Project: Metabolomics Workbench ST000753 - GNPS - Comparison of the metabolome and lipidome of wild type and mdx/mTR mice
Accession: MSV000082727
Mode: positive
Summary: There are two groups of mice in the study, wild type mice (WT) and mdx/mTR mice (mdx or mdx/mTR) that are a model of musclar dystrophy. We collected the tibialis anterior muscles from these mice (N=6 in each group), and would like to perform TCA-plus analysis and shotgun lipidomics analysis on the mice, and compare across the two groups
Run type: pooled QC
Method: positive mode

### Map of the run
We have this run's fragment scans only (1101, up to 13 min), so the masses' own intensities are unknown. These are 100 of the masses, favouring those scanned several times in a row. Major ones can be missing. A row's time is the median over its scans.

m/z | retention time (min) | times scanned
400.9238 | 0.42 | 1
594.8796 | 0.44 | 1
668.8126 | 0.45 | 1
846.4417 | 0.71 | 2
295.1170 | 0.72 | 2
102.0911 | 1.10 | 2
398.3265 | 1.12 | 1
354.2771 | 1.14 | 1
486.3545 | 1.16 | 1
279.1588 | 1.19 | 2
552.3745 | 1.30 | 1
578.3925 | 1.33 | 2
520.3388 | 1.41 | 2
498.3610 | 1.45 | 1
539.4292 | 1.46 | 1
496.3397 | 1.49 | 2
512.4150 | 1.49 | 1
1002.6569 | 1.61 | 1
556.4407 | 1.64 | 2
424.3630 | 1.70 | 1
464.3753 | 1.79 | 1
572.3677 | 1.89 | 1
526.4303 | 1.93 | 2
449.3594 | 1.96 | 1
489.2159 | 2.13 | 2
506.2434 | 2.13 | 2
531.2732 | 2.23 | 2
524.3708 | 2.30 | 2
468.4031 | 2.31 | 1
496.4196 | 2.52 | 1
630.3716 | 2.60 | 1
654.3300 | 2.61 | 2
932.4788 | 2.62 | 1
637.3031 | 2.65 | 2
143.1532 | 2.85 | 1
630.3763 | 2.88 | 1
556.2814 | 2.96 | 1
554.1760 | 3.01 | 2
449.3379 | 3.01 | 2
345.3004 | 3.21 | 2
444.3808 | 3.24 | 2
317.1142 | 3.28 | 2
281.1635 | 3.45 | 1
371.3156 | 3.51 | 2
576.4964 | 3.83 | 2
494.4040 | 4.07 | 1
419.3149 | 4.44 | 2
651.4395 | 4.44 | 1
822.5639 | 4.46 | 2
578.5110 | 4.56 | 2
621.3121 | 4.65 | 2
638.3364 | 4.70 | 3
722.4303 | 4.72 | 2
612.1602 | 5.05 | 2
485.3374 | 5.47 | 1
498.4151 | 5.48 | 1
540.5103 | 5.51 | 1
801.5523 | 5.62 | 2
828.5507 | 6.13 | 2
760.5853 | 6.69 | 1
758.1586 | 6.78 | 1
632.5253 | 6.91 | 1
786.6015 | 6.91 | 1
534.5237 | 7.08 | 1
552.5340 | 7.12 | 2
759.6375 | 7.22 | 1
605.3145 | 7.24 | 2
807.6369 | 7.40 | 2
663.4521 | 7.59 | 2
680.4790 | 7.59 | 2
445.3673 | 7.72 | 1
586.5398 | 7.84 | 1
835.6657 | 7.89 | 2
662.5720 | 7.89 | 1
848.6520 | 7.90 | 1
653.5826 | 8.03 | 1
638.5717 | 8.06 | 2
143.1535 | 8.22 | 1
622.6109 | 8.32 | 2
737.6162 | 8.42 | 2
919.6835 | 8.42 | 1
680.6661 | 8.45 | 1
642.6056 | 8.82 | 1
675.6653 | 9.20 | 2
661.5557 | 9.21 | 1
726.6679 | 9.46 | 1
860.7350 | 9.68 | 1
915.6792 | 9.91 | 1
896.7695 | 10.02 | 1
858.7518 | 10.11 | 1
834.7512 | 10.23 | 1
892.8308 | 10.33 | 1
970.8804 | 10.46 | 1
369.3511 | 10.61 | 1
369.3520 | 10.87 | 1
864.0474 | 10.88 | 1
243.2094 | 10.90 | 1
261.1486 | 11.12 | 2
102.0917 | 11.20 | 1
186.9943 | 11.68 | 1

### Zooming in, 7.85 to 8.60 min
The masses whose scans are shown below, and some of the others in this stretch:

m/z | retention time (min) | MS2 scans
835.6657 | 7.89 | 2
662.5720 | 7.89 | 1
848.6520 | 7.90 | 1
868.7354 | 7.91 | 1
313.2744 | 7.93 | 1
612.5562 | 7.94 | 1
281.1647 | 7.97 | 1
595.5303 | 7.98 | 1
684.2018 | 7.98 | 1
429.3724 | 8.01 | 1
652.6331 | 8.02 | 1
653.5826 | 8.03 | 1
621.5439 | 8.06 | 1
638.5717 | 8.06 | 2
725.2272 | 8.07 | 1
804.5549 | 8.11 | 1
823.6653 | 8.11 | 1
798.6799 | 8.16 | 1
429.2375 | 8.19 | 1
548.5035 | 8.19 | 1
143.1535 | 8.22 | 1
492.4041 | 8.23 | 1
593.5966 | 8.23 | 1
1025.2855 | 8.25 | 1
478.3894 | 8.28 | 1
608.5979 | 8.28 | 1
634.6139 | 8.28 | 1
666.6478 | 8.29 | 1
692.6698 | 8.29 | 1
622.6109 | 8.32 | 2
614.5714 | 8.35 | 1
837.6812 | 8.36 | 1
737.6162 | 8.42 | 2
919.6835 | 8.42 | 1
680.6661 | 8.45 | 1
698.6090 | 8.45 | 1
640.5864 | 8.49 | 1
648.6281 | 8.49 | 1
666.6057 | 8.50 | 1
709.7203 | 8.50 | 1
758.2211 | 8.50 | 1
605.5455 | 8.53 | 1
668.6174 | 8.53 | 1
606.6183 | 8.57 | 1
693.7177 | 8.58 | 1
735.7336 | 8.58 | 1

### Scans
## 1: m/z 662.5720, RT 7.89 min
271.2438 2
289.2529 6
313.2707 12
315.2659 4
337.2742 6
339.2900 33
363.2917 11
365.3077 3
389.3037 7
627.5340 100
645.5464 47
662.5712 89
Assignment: [M+NH4]+ of DG 38:4, C41H72O5 (rule-based lipid annotation). Only the total of carbons and double bonds is known.
Peak assignments: 289.2529 C20H33O+; 337.2742 C21H37O3+; 339.2900 C21H39O3+; 363.2917 C26H37N+•; 389.3037 C25H41O3+; 627.5340 C41H71O4+ (loss of H2O + NH3); 645.5464 C41H73O5+ (loss of NH3); 662.5712 precursor

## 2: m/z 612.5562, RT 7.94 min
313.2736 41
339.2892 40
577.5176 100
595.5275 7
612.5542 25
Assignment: The fragments point to diacylglycerol: DG 16:0_18:1, C37H70O5, [M+NH4]+.
Peak assignments: 313.2736 C19H37O3+; 339.2892 C21H39O3+; 577.5176 C37H69O4+ (loss of H2O + NH3); 595.5275 C37H71O5+ (loss of NH3); 612.5542 precursor

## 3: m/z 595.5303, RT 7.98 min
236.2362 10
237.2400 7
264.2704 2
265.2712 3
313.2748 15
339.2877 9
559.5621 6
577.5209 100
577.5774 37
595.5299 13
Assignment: Appears at about the same time as scan 2, and the two masses fit one molecule, C37H70O5, as [M+NH4]+ there and [M+H]+ here. So this ion is probably C37H71O5+.
Peak assignments: 313.2748 C19H37O3+; 339.2877 C21H39O3+; 577.5209 C37H69O4+ (loss of H2O); 595.5299 precursor

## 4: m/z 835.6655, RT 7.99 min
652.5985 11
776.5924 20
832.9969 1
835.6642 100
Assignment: [M+Na]+ of SM 42:2;O2, C47H93N2O6P. (p = 0.99).
Peak assignments: 776.5924 C44H84NNaO6P+ (loss of C3H9N); 835.6642 precursor

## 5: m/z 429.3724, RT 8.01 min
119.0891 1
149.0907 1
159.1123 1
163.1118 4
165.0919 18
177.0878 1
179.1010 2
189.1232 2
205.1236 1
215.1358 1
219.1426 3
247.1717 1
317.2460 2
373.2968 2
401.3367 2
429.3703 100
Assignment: Small ions: 165.0919 C10H13O2+. Candidate ion formulas, none certain: C29H49O2+, score 0.42.

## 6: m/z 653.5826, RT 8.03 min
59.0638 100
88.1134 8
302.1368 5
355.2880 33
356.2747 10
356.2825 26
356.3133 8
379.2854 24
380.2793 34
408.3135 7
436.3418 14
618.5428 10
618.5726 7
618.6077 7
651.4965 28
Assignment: Best ion formula, uncertain: C39H77N2O5+. This ion alone may not settle the call.

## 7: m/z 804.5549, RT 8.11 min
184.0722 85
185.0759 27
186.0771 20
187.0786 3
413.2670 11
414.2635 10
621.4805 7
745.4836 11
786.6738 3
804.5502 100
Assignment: Likely formula C46H78NO8P ([M+H]+, ion C46H79NO8P+). (p = 0.94). Likely class: Glycerophospholipids.
Peak assignments: 184.0722 C5H15NO4P+; 745.4836 C43H70O8P+ (loss of C3H9N); 804.5502 precursor

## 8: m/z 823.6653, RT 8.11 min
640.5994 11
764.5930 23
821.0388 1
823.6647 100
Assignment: Likely formula C46H93N2O6P ([M+Na]+, ion C46H93N2NaO6P+). (p = 0.99). Likely class: Sphingolipids.
Peak assignments: 764.5930 C43H84NNaO6P+ (loss of C3H9N); 823.6647 precursor

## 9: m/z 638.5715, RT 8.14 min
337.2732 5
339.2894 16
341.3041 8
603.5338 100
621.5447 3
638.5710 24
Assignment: Likely formula C39H72O5 ([M+NH4]+, ion C39H76NO5+). (p = 0.97). Likely class: Glycerolipids.
Peak assignments: 337.2732 C21H37O3+; 339.2894 C21H39O3+; 341.3041 C21H41O3+; 603.5338 C39H71O4+ (loss of H2O + NH3); 638.5710 precursor

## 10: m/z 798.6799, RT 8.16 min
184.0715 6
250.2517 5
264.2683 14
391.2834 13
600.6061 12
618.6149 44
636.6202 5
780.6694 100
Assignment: Likely formula C47H91NO8 ([M+H]+, ion C47H92NO8+). (p = 0.99). Likely class: Sphingolipids.
Peak assignments: 250.2517 C17H32N+; 264.2683 C18H34N+; 391.2834 C24H39O4+; 600.6061 C41H78NO+; 618.6149 C41H80NO2+; 780.6694 C47H90NO7+ (loss of H2O)

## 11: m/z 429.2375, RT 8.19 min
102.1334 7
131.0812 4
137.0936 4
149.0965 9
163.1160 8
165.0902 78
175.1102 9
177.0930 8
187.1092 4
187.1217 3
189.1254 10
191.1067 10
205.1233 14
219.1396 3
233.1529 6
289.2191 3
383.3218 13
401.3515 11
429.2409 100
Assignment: Best ion formula, uncertain: C24H33N2O5+. (p = 0.51).
Chance of each structure for C24H32N2O5 [M+H]+: Falipamil, COc1ccc(CCN(C)CCCN2Cc3cc(OC)c(OC)cc3C2=O)cc1OC (0.22); not listed (0.78)
Peak assignments: 131.0812 C5H11N2O2+; 149.0965 C10H13O+; 165.0902 C10H13O2+; 191.1067 C12H15O2+; 205.1233 C13H17O2+; 233.1529 C15H21O2+; 429.2409 precursor

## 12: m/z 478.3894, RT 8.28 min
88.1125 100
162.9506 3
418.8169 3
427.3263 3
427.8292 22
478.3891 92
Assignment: Small ions: 88.1125 C5H14N+. Candidate ion formulas, none certain: C29H52NO4+, score 0.55.

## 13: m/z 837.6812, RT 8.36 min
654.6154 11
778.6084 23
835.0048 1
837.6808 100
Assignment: [M+Na]+ of SM 42:1;O2, C47H95N2O6P. (p = 0.94).
Peak assignments: 778.6084 C44H86NNaO6P+ (loss of C3H9N); 837.6808 precursor

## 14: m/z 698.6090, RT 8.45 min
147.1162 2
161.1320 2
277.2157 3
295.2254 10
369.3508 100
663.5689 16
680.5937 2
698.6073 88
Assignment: Likely formula C45H76O4 ([M+NH4]+, ion C45H80NO4+). (p = 0.99). Likely class: Steroids and steroid derivatives.
Peak assignments: 295.2254 C18H31O3+; 369.3508 C27H45+; 663.5689 C45H75O3+ (loss of H2O + NH3); 698.6073 precursor

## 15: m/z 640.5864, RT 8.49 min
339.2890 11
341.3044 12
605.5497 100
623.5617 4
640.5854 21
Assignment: Likely formula C39H74O5 ([M+NH4]+, ion C39H78NO5+). (p = 1.00). Likely class: Glycerolipids.
Peak assignments: 339.2890 C21H39O3+; 341.3044 C21H41O3+; 605.5497 C39H73O4+ (loss of H2O + NH3); 623.5617 C39H75O5+ (loss of NH3); 640.5854 precursor

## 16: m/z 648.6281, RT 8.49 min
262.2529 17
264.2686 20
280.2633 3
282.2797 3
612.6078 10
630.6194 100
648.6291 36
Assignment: Likely formula C42H81NO3 ([M+H]+, ion C42H82NO3+). (p = 0.99). Likely class: Sphingolipids.
Peak assignments: 262.2529 C18H32N+; 264.2686 C18H34N+; 612.6078 C42H78NO+ (loss of 2 H2O); 630.6194 C42H80NO2+ (loss of H2O); 648.6291 precursor

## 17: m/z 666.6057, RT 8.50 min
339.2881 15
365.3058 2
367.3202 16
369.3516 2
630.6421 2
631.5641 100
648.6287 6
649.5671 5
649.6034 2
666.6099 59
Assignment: Candidate ion formulas, none certain: C41H80NO5+, score 0.39. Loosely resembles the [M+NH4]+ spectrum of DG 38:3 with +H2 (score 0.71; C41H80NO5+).

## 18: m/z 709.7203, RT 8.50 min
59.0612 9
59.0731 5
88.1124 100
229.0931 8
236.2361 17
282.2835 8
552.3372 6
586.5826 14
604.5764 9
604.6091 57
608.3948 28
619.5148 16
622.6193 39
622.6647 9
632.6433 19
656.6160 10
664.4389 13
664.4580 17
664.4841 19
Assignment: Small ions: 88.1124 C5H14N+, 59.0612 C2H7N2+.

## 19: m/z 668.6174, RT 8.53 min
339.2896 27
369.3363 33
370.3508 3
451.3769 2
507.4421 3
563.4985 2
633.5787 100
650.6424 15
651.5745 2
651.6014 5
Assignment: [M+NH4]+ of DG 18:1_20:0, C41H78O5 (rule-based lipid annotation).
Peak assignments: 339.2896 C21H39O3+; 369.3363 C23H45O3+; 633.5787 C41H77O4+ (loss of H2O + NH3)

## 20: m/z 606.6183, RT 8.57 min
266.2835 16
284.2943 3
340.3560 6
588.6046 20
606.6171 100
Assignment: Ion formula C40H80NO2+; adduct and structure open. (p = 1.00). Likely class: Sphingolipids.
Chance of each structure for C40H79NO2 [M+H]+: N-[(E,2S,3R)-3-hydroxyoctadec-4-en-2-yl]docosanamide, CCCCCCCCCCCCCC=CC(O)C(C)NC(=O)CCCCCCCCCCCCCCCCCCCCC (0.43); CCCCCCCCCCCCCC=CC(O)CCNC(=O)CCCCCCCCCCCCCCCCCCCCC (in silico) (0.03); CCCCCCCCCCCCCC=CCC(CO)NC(=O)CCCCCCCCCCCCCCCCCCCCC (in silico) (0.03); not listed (0.51)
Peak assignments: 266.2835 C18H36N+; 284.2943 C18H38NO+; 340.3560 C22H46NO+; 588.6046 C40H78NO+ (loss of H2O); 606.6171 precursor

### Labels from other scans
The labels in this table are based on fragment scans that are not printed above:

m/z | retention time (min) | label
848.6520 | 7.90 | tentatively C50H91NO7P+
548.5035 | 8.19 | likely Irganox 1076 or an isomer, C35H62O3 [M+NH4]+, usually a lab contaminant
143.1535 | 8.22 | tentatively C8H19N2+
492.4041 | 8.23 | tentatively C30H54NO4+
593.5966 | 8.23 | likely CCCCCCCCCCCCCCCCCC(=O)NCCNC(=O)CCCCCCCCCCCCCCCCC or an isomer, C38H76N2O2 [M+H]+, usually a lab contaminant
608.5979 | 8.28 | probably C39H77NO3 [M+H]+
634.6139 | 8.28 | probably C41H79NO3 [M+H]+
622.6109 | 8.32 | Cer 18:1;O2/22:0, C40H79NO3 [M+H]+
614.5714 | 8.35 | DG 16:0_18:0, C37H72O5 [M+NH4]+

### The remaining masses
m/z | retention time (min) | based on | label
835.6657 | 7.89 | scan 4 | SM 42:2;O2, C47H93N2O6P [M+Na]+
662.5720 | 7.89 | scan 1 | DG 38:4, C41H72O5 [M+NH4]+
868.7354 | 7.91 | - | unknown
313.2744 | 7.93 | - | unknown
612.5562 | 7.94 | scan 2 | DG 16:0_18:1, C37H70O5 [M+NH4]+
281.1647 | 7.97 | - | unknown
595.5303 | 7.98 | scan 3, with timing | probably [M+H]+ of the molecule that gives 612.5562 (DG 16:0_18:1)
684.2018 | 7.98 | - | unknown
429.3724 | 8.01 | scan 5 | unknown
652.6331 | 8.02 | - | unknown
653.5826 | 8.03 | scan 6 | tentatively C39H77N2O5+
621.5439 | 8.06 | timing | probably [M+H]+ of the molecule that gives 638.5717 (C39H72O5)
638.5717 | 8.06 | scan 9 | probably C39H72O5 [M+NH4]+
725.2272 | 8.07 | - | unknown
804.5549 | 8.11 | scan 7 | probably C46H78NO8P [M+H]+
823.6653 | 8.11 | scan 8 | probably C46H93N2O6P [M+Na]+
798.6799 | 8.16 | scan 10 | probably C47H91NO8 [M+H]+
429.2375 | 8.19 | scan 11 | tentatively C24H33N2O5+
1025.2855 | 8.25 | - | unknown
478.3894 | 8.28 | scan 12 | unknown
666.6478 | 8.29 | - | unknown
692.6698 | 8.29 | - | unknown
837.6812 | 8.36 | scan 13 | SM 42:1;O2, C47H95N2O6P [M+Na]+
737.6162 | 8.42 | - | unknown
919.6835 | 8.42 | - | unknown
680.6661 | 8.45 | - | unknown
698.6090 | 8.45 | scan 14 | probably C45H76O4 [M+NH4]+
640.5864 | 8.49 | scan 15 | probably C39H74O5 [M+NH4]+
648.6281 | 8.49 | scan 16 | probably C42H81NO3 [M+H]+
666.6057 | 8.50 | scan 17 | unknown
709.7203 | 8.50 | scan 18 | unknown
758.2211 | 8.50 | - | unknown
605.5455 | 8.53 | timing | probably [M+H-H2O]+ of the molecule that gives 640.5864 (C39H74O5)
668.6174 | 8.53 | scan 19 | DG 18:1_20:0, C41H78O5 [M+NH4]+
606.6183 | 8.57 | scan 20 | C40H80NO2+
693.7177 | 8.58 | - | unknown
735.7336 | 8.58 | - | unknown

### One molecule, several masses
- At 7.94 min, 2 masses probably come from one molecule, DG 16:0_18:1 (C37H70O5): 612.5562 [M+NH4]+ and 595.5303 [M+H]+.
- At 8.06 min, 2 masses probably come from one molecule, C39H72O5: 638.5717 [M+NH4]+ and 621.5439 [M+H]+.
- At 8.49 min, 2 masses probably come from one molecule, C39H74O5: 640.5864 [M+NH4]+ and 605.5455 [M+H-H2O]+.